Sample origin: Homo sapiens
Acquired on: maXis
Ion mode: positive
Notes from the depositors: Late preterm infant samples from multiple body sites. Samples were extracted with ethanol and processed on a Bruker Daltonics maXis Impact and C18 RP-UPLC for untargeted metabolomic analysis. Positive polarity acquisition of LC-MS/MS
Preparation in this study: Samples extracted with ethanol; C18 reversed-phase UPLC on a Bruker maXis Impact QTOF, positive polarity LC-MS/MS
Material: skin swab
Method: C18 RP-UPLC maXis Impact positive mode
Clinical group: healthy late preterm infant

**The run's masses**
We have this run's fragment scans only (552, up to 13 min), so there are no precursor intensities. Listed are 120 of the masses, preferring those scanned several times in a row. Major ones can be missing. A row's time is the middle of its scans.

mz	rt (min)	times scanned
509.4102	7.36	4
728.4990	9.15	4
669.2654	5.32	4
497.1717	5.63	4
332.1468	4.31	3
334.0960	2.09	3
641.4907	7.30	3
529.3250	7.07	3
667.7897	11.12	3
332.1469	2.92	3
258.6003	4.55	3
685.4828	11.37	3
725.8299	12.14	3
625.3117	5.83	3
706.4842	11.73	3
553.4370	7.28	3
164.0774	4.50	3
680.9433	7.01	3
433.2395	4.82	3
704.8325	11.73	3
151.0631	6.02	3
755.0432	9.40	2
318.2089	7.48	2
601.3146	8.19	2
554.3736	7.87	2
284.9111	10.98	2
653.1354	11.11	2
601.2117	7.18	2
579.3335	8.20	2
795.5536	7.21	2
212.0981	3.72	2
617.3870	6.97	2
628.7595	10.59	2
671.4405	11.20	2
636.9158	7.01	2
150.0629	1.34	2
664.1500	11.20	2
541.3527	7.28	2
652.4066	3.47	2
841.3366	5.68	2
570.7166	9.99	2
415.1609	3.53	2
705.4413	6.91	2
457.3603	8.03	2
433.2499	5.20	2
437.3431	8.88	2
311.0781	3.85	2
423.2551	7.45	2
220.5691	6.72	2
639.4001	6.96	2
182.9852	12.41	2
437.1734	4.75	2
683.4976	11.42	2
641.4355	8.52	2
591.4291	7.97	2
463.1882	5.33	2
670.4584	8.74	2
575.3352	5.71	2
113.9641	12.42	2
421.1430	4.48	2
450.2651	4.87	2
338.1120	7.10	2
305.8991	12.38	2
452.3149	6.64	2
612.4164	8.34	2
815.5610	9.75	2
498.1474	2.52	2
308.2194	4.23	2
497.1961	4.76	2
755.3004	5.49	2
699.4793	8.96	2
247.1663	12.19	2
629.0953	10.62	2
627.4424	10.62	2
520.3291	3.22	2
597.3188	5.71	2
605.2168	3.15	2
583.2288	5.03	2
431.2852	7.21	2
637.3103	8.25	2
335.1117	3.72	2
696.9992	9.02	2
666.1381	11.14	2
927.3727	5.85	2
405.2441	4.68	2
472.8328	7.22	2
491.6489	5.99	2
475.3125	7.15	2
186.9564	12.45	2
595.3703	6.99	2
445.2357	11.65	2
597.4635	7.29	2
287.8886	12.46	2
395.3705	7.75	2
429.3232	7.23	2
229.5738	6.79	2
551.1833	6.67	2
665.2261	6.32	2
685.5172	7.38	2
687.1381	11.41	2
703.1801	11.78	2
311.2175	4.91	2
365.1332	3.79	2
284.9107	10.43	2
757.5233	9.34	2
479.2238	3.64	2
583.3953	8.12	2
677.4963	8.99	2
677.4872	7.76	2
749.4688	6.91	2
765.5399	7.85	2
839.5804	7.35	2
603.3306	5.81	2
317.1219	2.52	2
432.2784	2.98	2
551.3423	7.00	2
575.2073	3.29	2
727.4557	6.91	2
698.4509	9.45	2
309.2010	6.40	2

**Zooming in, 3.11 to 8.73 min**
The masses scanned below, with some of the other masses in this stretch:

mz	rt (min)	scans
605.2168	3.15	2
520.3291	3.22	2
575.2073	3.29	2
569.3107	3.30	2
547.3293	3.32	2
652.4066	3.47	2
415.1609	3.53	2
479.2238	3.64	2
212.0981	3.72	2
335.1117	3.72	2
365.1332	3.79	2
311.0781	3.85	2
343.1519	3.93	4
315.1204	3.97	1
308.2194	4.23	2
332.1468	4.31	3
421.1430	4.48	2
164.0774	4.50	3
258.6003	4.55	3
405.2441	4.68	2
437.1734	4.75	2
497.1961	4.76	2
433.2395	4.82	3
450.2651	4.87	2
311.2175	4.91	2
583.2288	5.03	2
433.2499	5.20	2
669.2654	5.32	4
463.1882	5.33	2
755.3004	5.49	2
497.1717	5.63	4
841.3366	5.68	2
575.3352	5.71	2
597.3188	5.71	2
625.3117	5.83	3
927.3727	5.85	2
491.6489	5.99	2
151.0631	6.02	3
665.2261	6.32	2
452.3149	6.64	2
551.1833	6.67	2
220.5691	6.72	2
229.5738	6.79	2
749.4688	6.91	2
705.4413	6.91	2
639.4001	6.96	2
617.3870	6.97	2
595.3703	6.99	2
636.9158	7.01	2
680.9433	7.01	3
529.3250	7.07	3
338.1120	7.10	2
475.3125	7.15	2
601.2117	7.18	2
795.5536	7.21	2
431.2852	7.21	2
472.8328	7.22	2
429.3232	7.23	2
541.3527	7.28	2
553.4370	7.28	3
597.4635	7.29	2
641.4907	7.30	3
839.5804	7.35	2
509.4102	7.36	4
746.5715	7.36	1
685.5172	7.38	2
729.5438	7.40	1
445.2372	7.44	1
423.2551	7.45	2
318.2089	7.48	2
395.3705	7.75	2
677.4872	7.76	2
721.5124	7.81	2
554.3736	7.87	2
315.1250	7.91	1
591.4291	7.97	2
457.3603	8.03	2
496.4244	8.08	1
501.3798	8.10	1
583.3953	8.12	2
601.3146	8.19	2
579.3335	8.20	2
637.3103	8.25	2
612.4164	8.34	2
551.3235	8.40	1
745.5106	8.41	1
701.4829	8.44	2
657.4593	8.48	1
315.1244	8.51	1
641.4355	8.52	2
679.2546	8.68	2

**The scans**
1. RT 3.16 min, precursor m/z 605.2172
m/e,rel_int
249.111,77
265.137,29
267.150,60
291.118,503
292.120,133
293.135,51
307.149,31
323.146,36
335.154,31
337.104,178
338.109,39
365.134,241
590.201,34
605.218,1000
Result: [M+Na]+ of C28H38O13; probably Lyoniresinol 9'-glucoside, COc1cc(C2c3c(cc(OC)c(O)c3OC)CC(CO)C2COC2OC(CO)C(O)C(O)C2O)cc(OC)c1O or a near isomer. Class: Lignan glycosides.
Fragment ions:
  605.218 = precursor
  337.104 = C18H18NaO5+

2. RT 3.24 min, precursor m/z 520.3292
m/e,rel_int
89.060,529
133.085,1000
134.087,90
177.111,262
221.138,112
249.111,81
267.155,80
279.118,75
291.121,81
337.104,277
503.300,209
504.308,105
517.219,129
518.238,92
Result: [M+NH4]+ of C22H46O12, probably undecaethylene glycol, OCCOCCOCCOCCOCCOCCOCCOCCOCCOCCOCCO. Class: Organooxygen compounds. A better scan would help confirm this.
Ranked candidates for C22H46O12 [M+NH4]+:
  undecaethylene glycol, OCCOCCOCCOCCOCCOCCOCCOCCOCCOCCOCCO: 0.77
  CCOC(O)COCCOCCOCCOCCOCCOCCOCCOCCOCCO: 0.06
  something else: 0.17
Fragment ions:
  504.308 = C21H46NO12+ loss of CH4
  249.111 = C14H17O4+
  221.138 = C10H21O5+ (*CCOCCOCCOCCOCCO)
  177.111 = C8H17O4+ (*CCOCCOCCOCCO)
  133.085 = C6H13O3+ (*CCOCCOCCO)
  89.060 = C4H9O2+ (*CCOCCO)

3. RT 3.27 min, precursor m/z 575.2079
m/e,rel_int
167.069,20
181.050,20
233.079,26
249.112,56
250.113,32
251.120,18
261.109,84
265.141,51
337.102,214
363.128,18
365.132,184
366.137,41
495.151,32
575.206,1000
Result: [M+Na]+ of C27H36O12; probably Lyoniside, COc1cc(C2c3c(cc(OC)c(O)c3OC)CC(CO)C2COC2OCC(O)C(O)C2O)cc(OC)c1O or a near isomer. A better scan would help confirm this.
Ranked candidates for C27H36O12 [M+Na]+:
  Lyoniside, COc1cc(C2c3c(cc(OC)c(O)c3OC)CC(CO)C2COC2OCC(O)C(O)C2O)cc(OC)c1O: 0.21
  COc1cc(C2c3c(cc(OC)c(OC4OCC(O)C(O)C4O)c3OC)CC(CO)C2CO)cc(OC)c1O: 0.04
  something else: 0.75
Fragment ions:
  575.206 = precursor
  337.102 = C18H18NaO5+
  261.109 = C13H18NaO4+
  181.050 = C9H9O4+

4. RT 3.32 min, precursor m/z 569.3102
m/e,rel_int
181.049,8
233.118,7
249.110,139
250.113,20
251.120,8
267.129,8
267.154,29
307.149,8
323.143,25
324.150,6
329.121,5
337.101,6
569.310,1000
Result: [M+Na]+ of C24H50O13, probably dodecaethylene glycol, OCCOCCOCCOCCOCCOCCOCCOCCOCCOCCOCCOCCO. Another ion of the same compound would help confirm this.
Fragment ions:
  569.310 = precursor
  337.101 = C9H21O13+

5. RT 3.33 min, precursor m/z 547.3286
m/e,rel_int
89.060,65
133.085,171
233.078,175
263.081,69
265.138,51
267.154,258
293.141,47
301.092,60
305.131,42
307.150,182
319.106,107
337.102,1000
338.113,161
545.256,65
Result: Elutes with scan 4, and together they fit one molecule, C24H50O13, as [M+Na]+ there and [M+H]+ here. [M+H]+ of C24H50O13, probably dodecaethylene glycol, OCCOCCOCCOCCOCCOCCOCCOCCOCCOCCOCCOCCO. Class: Organooxygen compounds. A better scan would help confirm this.
Ranked candidates for C24H50O13 [M+H]+:
  dodecaethylene glycol, OCCOCCOCCOCCOCCOCCOCCOCCOCCOCCOCCOCCO: 0.71
  something else: 0.29
Fragment ions:
  337.102 = C9H21O13+
  293.141 = C16H21O5+
  133.085 = C6H13O3+ (*CCOCCOCCO)
  89.060 = C4H9O2+ (*CCOCCO)

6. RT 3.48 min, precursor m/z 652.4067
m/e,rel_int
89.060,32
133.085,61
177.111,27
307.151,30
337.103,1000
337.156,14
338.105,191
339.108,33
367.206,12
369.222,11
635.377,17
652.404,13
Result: Best ion formula, uncertain: C28H62NO15+.

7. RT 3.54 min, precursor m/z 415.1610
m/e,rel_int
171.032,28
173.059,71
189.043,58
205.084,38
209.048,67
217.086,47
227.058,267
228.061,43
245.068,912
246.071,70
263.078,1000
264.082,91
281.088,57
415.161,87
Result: Best ion formula, uncertain: C19H27O10+. Possibly formed in the source.
Fragment ions:
  415.161 = precursor
  281.088 = C10H17O9+ loss of C9H10O
  263.078 = C10H15O8+ loss of C9H12O2
  245.068 = C10H13O7+ loss of C9H14O3
  227.058 = C10H11O6+ loss of C9H16O4
  217.086 = C13H13O3+ loss of C6H14O7
  173.059 = C11H9O2+

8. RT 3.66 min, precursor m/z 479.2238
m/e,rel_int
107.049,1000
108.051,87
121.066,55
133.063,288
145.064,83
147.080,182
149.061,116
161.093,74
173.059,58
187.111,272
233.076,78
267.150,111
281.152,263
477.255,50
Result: [M+H]+ of C25H34O9; a weak lead is OCC1OC(OC(CCc2ccc(O)cc2)CC(O)CCc2ccc(O)cc2)C(O)C(O)C1O or something close to it.
Ranked candidates for C25H34O9 [M+H]+:
  OCC1OC(OC(CCc2ccc(O)cc2)CC(O)CCc2ccc(O)cc2)C(O)C(O)C1O: 0.24
  something else: 0.76
Fragment ions:
  281.152 = C19H21O2+ loss of C6H14O7
  187.111 = C13H15O+
  173.059 = C11H9O2+
  149.061 = C9H9O2+
  147.080 = C10H11O+
  145.064 = C10H9O+
  133.063 = C9H9O+
  121.066 = C8H9O+
  107.049 = C7H7O+

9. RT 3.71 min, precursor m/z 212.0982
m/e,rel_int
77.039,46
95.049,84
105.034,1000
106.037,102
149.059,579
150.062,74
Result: [M+H]+ of C11H14O4; best candidate, uncertain: 2-(2-Hydroxyethoxy)ethyl benzoate, O=C(OCCOCCO)c1ccccc1. Class: Benzene and substituted derivatives. What was isolated is the M+1 isotope of that ion.

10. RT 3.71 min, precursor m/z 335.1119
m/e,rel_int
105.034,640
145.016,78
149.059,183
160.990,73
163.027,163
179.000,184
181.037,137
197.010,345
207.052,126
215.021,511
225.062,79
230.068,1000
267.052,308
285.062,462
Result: Reads as metal adduct ion.

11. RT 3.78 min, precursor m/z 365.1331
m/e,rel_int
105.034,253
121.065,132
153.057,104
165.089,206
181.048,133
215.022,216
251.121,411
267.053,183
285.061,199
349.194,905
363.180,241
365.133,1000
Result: Best ion formula, uncertain: C20H22NaO5+. A better scan would help confirm this.

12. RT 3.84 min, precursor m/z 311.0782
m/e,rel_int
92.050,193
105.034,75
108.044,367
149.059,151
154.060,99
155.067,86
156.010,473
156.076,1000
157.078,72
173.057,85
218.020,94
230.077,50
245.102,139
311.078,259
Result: [M+H]+ of C12H14N4O4S; best candidate, uncertain: Sulfadimethoxine, COc1cc(NS(=O)(=O)c2ccc(N)cc2)nc(OC)n1. A better scan would help confirm this.
Ranked candidates for C12H14N4O4S [M+H]+:
  Sulfadimethoxine, COc1cc(NS(=O)(=O)c2ccc(N)cc2)nc(OC)n1: 0.56
  sulphamoprine, COc1cc(OC)nc(NS(=O)(=O)c2ccc(N)cc2)n1: 0.06
  Sulfadoxine, COc1ncnc(NS(=O)(=O)c2ccc(N)cc2)c1OC: 0.03
  something else: 0.35
Fragment ions:
  311.078 = precursor
  245.102 = C12H13N4O2+ loss of H2O2S
  173.057 = C6H9N2O4+ loss of C6H6N2S
  156.076 = C6H10N3O2+ loss of C6H5NO2S
  154.060 = C6H8N3O2+ loss of C6H7NO2S
  108.044 = C6H6NO+
  105.034 = C7H5O+
  92.050 = C6H6N+

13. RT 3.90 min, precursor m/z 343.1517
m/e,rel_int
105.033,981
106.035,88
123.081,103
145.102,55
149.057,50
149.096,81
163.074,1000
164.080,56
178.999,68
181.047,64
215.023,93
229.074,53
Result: [M+H]+ of C20H22O5; best candidate, uncertain: Di(propylene glycol) dibenzoate, CC(COCC(C)OC(=O)c1ccccc1)OC(=O)c1ccccc1. Class: Benzene and substituted derivatives.
Ranked candidates for C20H22O5 [M+H]+:
  Di(propylene glycol) dibenzoate, CC(COCC(C)OC(=O)c1ccccc1)OC(=O)c1ccccc1: 0.59
  2-(2-benzoyloxypropoxy)propyl benzoate, CC(COC(=O)c1ccccc1)OCC(C)OC(=O)c1ccccc1: 0.11
  3-(3-benzoyloxypropoxy)propyl benzoate, O=C(OCCCOCCCOC(=O)c1ccccc1)c1ccccc1: 0.10
  2-(1-benzoyloxypropan-2-yloxy)propyl benzoate, CC(COC(=O)c1ccccc1)OC(C)COC(=O)c1ccccc1: 0.09
  something else: 0.11
Fragment ions:
  163.074 = C10H11O2+ loss of C10H12O3
  149.096 = C10H13O+ loss of C10H10O4
  145.102 = C11H13+ loss of C9H10O5
  123.081 = C8H11O+
  105.033 = C7H5O+

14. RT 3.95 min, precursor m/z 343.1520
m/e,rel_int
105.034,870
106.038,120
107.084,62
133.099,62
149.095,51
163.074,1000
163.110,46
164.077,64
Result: [M+H]+ of C20H22O5; best candidate, uncertain: Di(propylene glycol) dibenzoate, CC(COCC(C)OC(=O)c1ccccc1)OC(=O)c1ccccc1. Class: Benzene and substituted derivatives.
Ranked candidates for C20H22O5 [M+H]+:
  Di(propylene glycol) dibenzoate, CC(COCC(C)OC(=O)c1ccccc1)OC(=O)c1ccccc1: 0.60
  2-(2-benzoyloxypropoxy)propyl benzoate, CC(COC(=O)c1ccccc1)OCC(C)OC(=O)c1ccccc1: 0.11
  3-(3-benzoyloxypropoxy)propyl benzoate, O=C(OCCCOCCCOC(=O)c1ccccc1)c1ccccc1: 0.10
  2-(1-benzoyloxypropan-2-yloxy)propyl benzoate, CC(COC(=O)c1ccccc1)OC(C)COC(=O)c1ccccc1: 0.09
  something else: 0.10
Fragment ions:
  163.074 = C10H11O2+ loss of C10H12O3
  149.095 = C10H13O+ loss of C10H10O4
  107.084 = C8H11+
  105.034 = C7H5O+

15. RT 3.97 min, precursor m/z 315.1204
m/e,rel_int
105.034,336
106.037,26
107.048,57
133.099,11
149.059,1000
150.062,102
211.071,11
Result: [M+H]+ of C18H18O5, probably Diethylene glycol dibenzoate, O=C(OCCOCCOC(=O)c1ccccc1)c1ccccc1. A better scan would help confirm this.
Ranked candidates for C18H18O5 [M+H]+:
  Diethylene glycol dibenzoate, O=C(OCCOCCOC(=O)c1ccccc1)c1ccccc1: 0.80
  something else: 0.20
Fragment ions:
  149.059 = C9H9O2+ (*CCOC(=O)c1ccccc1)
  107.048 = C7H7O+ (*C(=O)c1ccccc1)
  105.034 = C7H5O+ benzoyl

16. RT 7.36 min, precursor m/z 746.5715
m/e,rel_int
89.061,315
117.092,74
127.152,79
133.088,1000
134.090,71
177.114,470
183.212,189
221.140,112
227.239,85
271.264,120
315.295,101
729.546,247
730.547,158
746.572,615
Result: Ion C37H80NO13+, likely [M+NH4]+ of C37H76O13; structure open. A better scan would help confirm this.
Ranked candidates for C37H76O13 [M+NH4]+:
  CCCCCCCCCCCCCOCCOCCOCCOCCOCCOCCOCCOCCOCCOCCOCCOCCO: 0.32
  something else: 0.68
Fragment ions:
  746.572 = precursor
  271.264 = C17H35O2+
  227.239 = C15H31O+
  221.140 = C10H21O5+
  183.212 = C13H27+
  177.114 = C8H17O4+
  133.088 = C6H13O3+
  117.092 = C6H13O2+
  89.061 = C4H9O2+

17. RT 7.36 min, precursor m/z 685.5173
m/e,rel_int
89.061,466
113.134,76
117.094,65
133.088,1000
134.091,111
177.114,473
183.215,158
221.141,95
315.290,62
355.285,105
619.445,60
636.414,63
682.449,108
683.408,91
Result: Ion C35H73O12+, likely [M+H]+ of C35H72O12; structure open. Class: Organooxygen compounds.
Ranked candidates for C35H72O12 [M+H]+:
  CCCCCCCCCCCCCOCCOCCOCCOCCOCCOCCOCCOCCOCCOCCOCCO: 0.42
  CC(C)CCCCCCCCCCOCCOCCOCCOCCOCCOCCOCCOCCOCCOCCOCCO: 0.05
  something else: 0.53
Fragment ions:
  619.445 = C33H63O10+
  355.285 = C21H39O4+
  315.290 = C19H39O3+
  221.141 = C10H21O5+
  177.114 = C8H17O4+
  133.088 = C6H13O3+
  113.134 = C8H17+
  89.061 = C4H9O2+

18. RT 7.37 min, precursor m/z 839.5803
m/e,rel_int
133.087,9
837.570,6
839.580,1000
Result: Best ion formula, uncertain: C41H84NaO15+. A better scan would help confirm this.
Ranked candidates for C41H84O15 [M+Na]+:
  CCCCCCCCCCCCCOCCOCCOCCOCCOCCOCCOCCOCCOCCOCCOCCOCCOCCOCCO: 0.29
  CC(C)CCCCCCCCCCOCCOCCOCCOCCOCCOCCOCCOCCOCCOCCOCCOCCOCCOCCO: 0.03
  something else: 0.68
Fragment ions:
  839.580 = precursor
  133.087 = C6H13O3+

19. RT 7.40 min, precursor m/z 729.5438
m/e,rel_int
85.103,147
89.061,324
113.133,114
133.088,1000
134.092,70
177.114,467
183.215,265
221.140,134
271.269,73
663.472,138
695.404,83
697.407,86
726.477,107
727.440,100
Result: Elutes with scan 16, and together they fit one molecule, C37H76O13, as [M+NH4]+ there and [M+H]+ here. The ion is then C37H77O13+.
Fragment ions:
  663.472 = C35H67O11+
  221.140 = C10H21O5+
  177.114 = C8H17O4+
  133.088 = C6H13O3+
  113.133 = C8H17+
  89.061 = C4H9O2+
  85.103 = C6H13+

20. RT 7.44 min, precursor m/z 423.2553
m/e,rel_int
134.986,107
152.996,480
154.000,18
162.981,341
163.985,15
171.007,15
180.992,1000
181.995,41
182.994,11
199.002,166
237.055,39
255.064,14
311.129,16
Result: Best ion formula, uncertain: C20H40O7P+. A better scan would help confirm this.
Ranked candidates for C20H39O7P [M+H]+:
  dibutyl 2-dibutoxyphosphorylbutanedioate, CCCCOC(=O)CC(C(=O)OCCCC)P(=O)(OCCCC)OCCCC: 0.39
  something else: 0.61
Fragment ions:
  180.992 = C4H6O6P+
  162.981 = C4H4O5P+
  152.996 = C3H6O5P+
  134.986 = C3H4O4P+

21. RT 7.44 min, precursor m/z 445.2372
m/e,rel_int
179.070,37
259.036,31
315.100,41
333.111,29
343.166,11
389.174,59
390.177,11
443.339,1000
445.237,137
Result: Best ion formula, uncertain: C20H39NaO7P+. Some main peaks are unassigned, so the spectrum may be mixed.

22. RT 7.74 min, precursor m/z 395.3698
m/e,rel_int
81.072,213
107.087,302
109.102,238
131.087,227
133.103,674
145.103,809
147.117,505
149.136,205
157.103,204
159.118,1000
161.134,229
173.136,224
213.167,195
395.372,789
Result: Ion C29H47+, likely [M+H-2H2O]+ of C29H50O2; structure open. Class: Steroids and steroid derivatives.
Fragment ions:
  395.372 = precursor
  161.134 = C12H17+
  159.118 = C12H15+
  157.103 = C12H13+
  147.117 = C11H15+
  145.103 = C11H13+
  133.103 = C10H13+
  131.087 = C10H11+
  109.102 = C8H13+
  107.087 = C8H11+
  81.072 = C6H9+

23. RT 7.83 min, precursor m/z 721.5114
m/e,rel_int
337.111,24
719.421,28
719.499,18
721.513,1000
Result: Best ion formula, uncertain: C36H74NaO12+. Another ion of the same compound would help confirm this.

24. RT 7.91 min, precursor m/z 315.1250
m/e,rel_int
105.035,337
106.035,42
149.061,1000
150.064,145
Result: [M+H]+ of C18H18O5; probably Diethylene glycol dibenzoate, O=C(OCCOCCOC(=O)c1ccccc1)c1ccccc1 or a near isomer.
Ranked candidates for C18H18O5 [M+H]+:
  Diethylene glycol dibenzoate, O=C(OCCOCCOC(=O)c1ccccc1)c1ccccc1: 0.45
  something else: 0.55
Fragment ions:
  149.061 = C9H9O2+ loss of C9H10O3
  105.035 = C7H5O+

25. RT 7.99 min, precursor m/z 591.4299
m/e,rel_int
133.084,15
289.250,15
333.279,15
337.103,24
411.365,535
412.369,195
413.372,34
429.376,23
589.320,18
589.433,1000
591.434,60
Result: Composition C35H59O7+; not identified further. A better scan would help confirm this.

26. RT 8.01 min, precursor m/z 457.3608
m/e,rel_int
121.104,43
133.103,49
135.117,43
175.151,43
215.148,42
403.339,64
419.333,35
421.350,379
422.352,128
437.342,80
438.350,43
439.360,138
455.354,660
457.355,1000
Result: Best ion formula, uncertain: C30H47O3+. What was isolated is the M+2 isotope of that ion.

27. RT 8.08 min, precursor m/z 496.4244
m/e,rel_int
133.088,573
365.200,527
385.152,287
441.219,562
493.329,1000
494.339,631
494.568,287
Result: Best ion formula, uncertain: C26H58NO7+. A better scan would help confirm this. Some main peaks are unassigned, so the spectrum may be mixed.

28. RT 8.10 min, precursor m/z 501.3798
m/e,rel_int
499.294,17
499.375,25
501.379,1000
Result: Best ion formula, uncertain: C26H54NaO7+. Another ion of the same compound would help confirm this.

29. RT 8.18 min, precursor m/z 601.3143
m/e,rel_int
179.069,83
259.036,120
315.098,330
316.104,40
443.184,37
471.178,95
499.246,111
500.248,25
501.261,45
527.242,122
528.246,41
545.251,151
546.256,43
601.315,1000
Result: Ion C28H51NaO10P+, likely [M+Na]+ of C28H51O10P; structure open. A better scan would help confirm this.
Fragment ions:
  601.315 = precursor
  545.251 = C24H43NaO10P+ loss of C4H8
  527.242 = C24H41NaO9P+ loss of C4H10O
  471.178 = C20H33NaO9P+ loss of C8H18O
  443.184 = C19H33NaO8P+ loss of C9H18O2

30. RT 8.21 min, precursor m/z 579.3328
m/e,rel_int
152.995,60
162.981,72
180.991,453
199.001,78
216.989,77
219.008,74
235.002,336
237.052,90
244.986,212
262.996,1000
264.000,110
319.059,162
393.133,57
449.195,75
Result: Appears at about the same time as scan 29, and the two masses fit one molecule, C28H51O10P, as [M+Na]+ there and [M+H]+ here. So this ion is probably C28H52O10P+.
Ranked candidates for C28H51O10P [M+H]+:
  CCCCOC(=O)CC(C(=O)OCCCC)P(=O)(OCCCC)C(CC(=O)OCCCC)C(=O)OCCCC (in silico): 0.13
  something else: 0.87
Fragment ions:
  449.195 = C20H34O9P+ loss of C8H18O
  393.133 = C16H26O9P+ loss of C12H26O
  244.986 = C8H6O7P+
  216.989 = C7H6O6P+
  180.991 = C4H6O6P+
  162.981 = C4H4O5P+
  152.995 = C3H6O5P+

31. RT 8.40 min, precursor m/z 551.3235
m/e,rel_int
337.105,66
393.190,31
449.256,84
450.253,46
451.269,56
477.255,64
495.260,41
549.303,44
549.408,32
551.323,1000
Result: Best ion formula, uncertain: C33H44FN2O4+. A better scan would help confirm this.
Ranked candidates for C33H43FN2O4 [M+H]+:
  Cc1nc2c(cc(C3CCC(C)(C)CC3)n2C)c(-c2cc(F)c3c(c2C)CCCO3)c1C(OC(C)(C)C)C(=O)O: 0.27
  something else: 0.73
Fragment ions:
  551.323 = precursor
  477.255 = C29H34FN2O3+ loss of C4H10O
  393.190 = C25H26FO3+ loss of C8H18N2O

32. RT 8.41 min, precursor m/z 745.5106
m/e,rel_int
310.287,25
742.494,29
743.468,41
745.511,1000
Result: Composition C38H74NaO12+; not identified further. Another ion of the same compound would help confirm this.

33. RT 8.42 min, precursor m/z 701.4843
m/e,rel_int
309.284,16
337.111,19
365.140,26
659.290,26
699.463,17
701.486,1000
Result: Best ion formula, uncertain: C36H70NaO11+. A better scan would help confirm this.

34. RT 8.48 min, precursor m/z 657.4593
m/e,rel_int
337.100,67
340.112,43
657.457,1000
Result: Composition C34H66NaO10+; not identified further. Another ion of the same compound would help confirm this.

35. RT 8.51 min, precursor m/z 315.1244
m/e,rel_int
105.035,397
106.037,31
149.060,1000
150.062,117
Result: [M+H]+ of C18H18O5; probably Diethylene glycol dibenzoate, O=C(OCCOCCOC(=O)c1ccccc1)c1ccccc1 or a near isomer.
Ranked candidates for C18H18O5 [M+H]+:
  Diethylene glycol dibenzoate, O=C(OCCOCCOC(=O)c1ccccc1)c1ccccc1: 0.45
  something else: 0.55
Fragment ions:
  149.060 = C9H9O2+ loss of C9H10O3
  105.035 = C7H5O+

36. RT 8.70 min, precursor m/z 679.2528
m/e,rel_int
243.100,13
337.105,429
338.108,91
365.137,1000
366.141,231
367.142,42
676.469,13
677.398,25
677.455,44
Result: Tentative formulas, best first: C40H39O10+ 0.12.

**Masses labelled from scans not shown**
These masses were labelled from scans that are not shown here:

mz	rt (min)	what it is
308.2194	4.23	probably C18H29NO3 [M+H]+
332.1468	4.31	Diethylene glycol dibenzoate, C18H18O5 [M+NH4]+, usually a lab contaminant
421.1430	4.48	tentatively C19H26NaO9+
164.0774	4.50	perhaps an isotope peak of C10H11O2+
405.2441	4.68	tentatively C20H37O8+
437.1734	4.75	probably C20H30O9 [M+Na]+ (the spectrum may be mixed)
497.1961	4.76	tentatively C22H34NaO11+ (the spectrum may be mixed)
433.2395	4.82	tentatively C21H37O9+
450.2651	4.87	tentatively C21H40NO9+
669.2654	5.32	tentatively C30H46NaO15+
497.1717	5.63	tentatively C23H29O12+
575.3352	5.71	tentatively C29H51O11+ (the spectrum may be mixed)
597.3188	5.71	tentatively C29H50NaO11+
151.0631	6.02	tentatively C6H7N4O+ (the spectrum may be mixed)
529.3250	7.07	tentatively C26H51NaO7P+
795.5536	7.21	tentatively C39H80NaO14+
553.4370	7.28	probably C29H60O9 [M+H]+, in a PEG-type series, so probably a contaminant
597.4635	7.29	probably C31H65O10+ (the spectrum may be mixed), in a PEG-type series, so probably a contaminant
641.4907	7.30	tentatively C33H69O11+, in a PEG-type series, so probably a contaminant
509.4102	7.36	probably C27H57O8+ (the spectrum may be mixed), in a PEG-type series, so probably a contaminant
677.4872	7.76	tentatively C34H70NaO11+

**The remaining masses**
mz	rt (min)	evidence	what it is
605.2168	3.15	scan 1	likely Lyoniresinol 9'-glucoside or an isomer, C28H38O13 [M+Na]+
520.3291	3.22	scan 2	likely undecaethylene glycol, C22H46O12 [M+NH4]+, usually a lab contaminant
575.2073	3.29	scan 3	likely Lyoniside or an isomer, C27H36O12 [M+Na]+
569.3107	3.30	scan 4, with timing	probably [M+Na]+ of the molecule that gives 547.3293 (likely dodecaethylene glycol), usually a lab contaminant
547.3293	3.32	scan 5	likely dodecaethylene glycol, C24H50O13 [M+H]+, usually a lab contaminant
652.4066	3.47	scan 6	tentatively C28H62NO15+
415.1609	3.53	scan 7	tentatively C19H27O10+
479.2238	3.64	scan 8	tentatively OCC1OC(OC(CCc2ccc(O)cc2)CC(O)CCc2ccc(O)cc2)C(O)C(O)C1O or an isomer, C25H34O9 [M+H]+
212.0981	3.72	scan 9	perhaps an isotope peak of C11H15O4+
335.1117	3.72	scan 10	probably a metal adduct ion
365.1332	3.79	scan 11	tentatively C20H22NaO5+
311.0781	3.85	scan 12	tentatively Sulfadimethoxine, C12H14N4O4S [M+H]+, often an added standard
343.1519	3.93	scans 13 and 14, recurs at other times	tentatively Di(propylene glycol) dibenzoate, C20H22O5 [M+H]+, usually a lab contaminant (perhaps background, or a peak's tail)
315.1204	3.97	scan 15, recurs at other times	likely Diethylene glycol dibenzoate, C18H18O5 [M+H]+, usually a lab contaminant (perhaps background, or a peak's tail)
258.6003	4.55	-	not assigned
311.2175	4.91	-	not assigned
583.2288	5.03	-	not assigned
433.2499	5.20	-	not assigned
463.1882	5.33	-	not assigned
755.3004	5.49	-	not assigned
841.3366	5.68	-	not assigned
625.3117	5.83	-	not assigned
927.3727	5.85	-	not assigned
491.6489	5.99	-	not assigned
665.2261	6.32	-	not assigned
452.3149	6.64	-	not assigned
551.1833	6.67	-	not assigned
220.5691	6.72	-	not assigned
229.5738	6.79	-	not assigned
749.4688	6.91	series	likely an ethoxylated polymer, in a series 44.026 Da apart in neutral mass
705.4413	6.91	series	likely an ethoxylated polymer, in a series 44.026 Da apart in neutral mass
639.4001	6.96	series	likely an ethoxylated polymer, in a series 44.026 Da apart in neutral mass
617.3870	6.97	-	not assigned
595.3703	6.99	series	likely an ethoxylated polymer, in a series 44.026 Da apart in neutral mass
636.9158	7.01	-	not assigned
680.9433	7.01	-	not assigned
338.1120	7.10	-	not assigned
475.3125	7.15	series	likely an ethoxylated polymer, in a series 44.026 Da apart in neutral mass
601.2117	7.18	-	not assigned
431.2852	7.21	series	likely an ethoxylated polymer, in a series 44.026 Da apart in neutral mass
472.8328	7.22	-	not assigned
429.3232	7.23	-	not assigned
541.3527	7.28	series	likely an ethoxylated polymer, in a series 44.026 Da apart in neutral mass
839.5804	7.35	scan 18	tentatively C41H84NaO15+
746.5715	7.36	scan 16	probably C37H76O13 [M+NH4]+
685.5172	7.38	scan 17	probably C35H72O12 [M+H]+, in a PEG-type series, so probably a contaminant
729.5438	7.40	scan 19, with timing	probably [M+H]+ of the molecule that gives 746.5715 (C37H76O13)
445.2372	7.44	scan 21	tentatively C20H39NaO7P+ (the spectrum may be mixed)
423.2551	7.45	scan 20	tentatively C20H40O7P+
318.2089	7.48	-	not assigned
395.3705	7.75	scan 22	probably C29H50O2 [M+H-2H2O]+
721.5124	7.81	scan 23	tentatively C36H74NaO12+
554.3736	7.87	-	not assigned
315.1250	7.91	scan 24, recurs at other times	likely Diethylene glycol dibenzoate or an isomer, C18H18O5 [M+H]+, usually a lab contaminant (perhaps background, or a peak's tail)
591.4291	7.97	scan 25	probably C35H59O7+
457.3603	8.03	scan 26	perhaps an isotope peak of C30H47O3+
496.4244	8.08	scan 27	tentatively C26H58NO7+ (the spectrum may be mixed)
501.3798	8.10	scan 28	tentatively C26H54NaO7+
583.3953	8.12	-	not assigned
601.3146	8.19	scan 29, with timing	probably [M+Na]+ of the molecule that gives 579.3335 (C28H51O10P)
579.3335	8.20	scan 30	probably C28H51O10P [M+H]+
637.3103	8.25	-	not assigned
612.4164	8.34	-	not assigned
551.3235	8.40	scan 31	tentatively C33H44FN2O4+
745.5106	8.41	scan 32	probably C38H74NaO12+
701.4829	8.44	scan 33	tentatively C36H70NaO11+
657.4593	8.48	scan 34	probably C34H66NaO10+
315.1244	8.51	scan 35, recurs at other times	likely Diethylene glycol dibenzoate or an isomer, C18H18O5 [M+H]+, usually a lab contaminant (perhaps background, or a peak's tail)
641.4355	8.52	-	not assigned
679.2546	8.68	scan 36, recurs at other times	not assigned (perhaps background, or a peak's tail)

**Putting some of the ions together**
- At 3.32 min, 2 masses probably come from one molecule, likely dodecaethylene glycol (C24H50O13), usually a lab contaminant: 547.3293 [M+H]+ and 569.3107 [M+Na]+.
- At 7.36 min, 2 masses probably come from one molecule, C37H76O13: 746.5715 [M+NH4]+ and 729.5438 [M+H]+.
- At 8.20 min, 2 masses probably come from one molecule, C28H51O10P: 579.3335 [M+H]+ and 601.3146 [M+Na]+.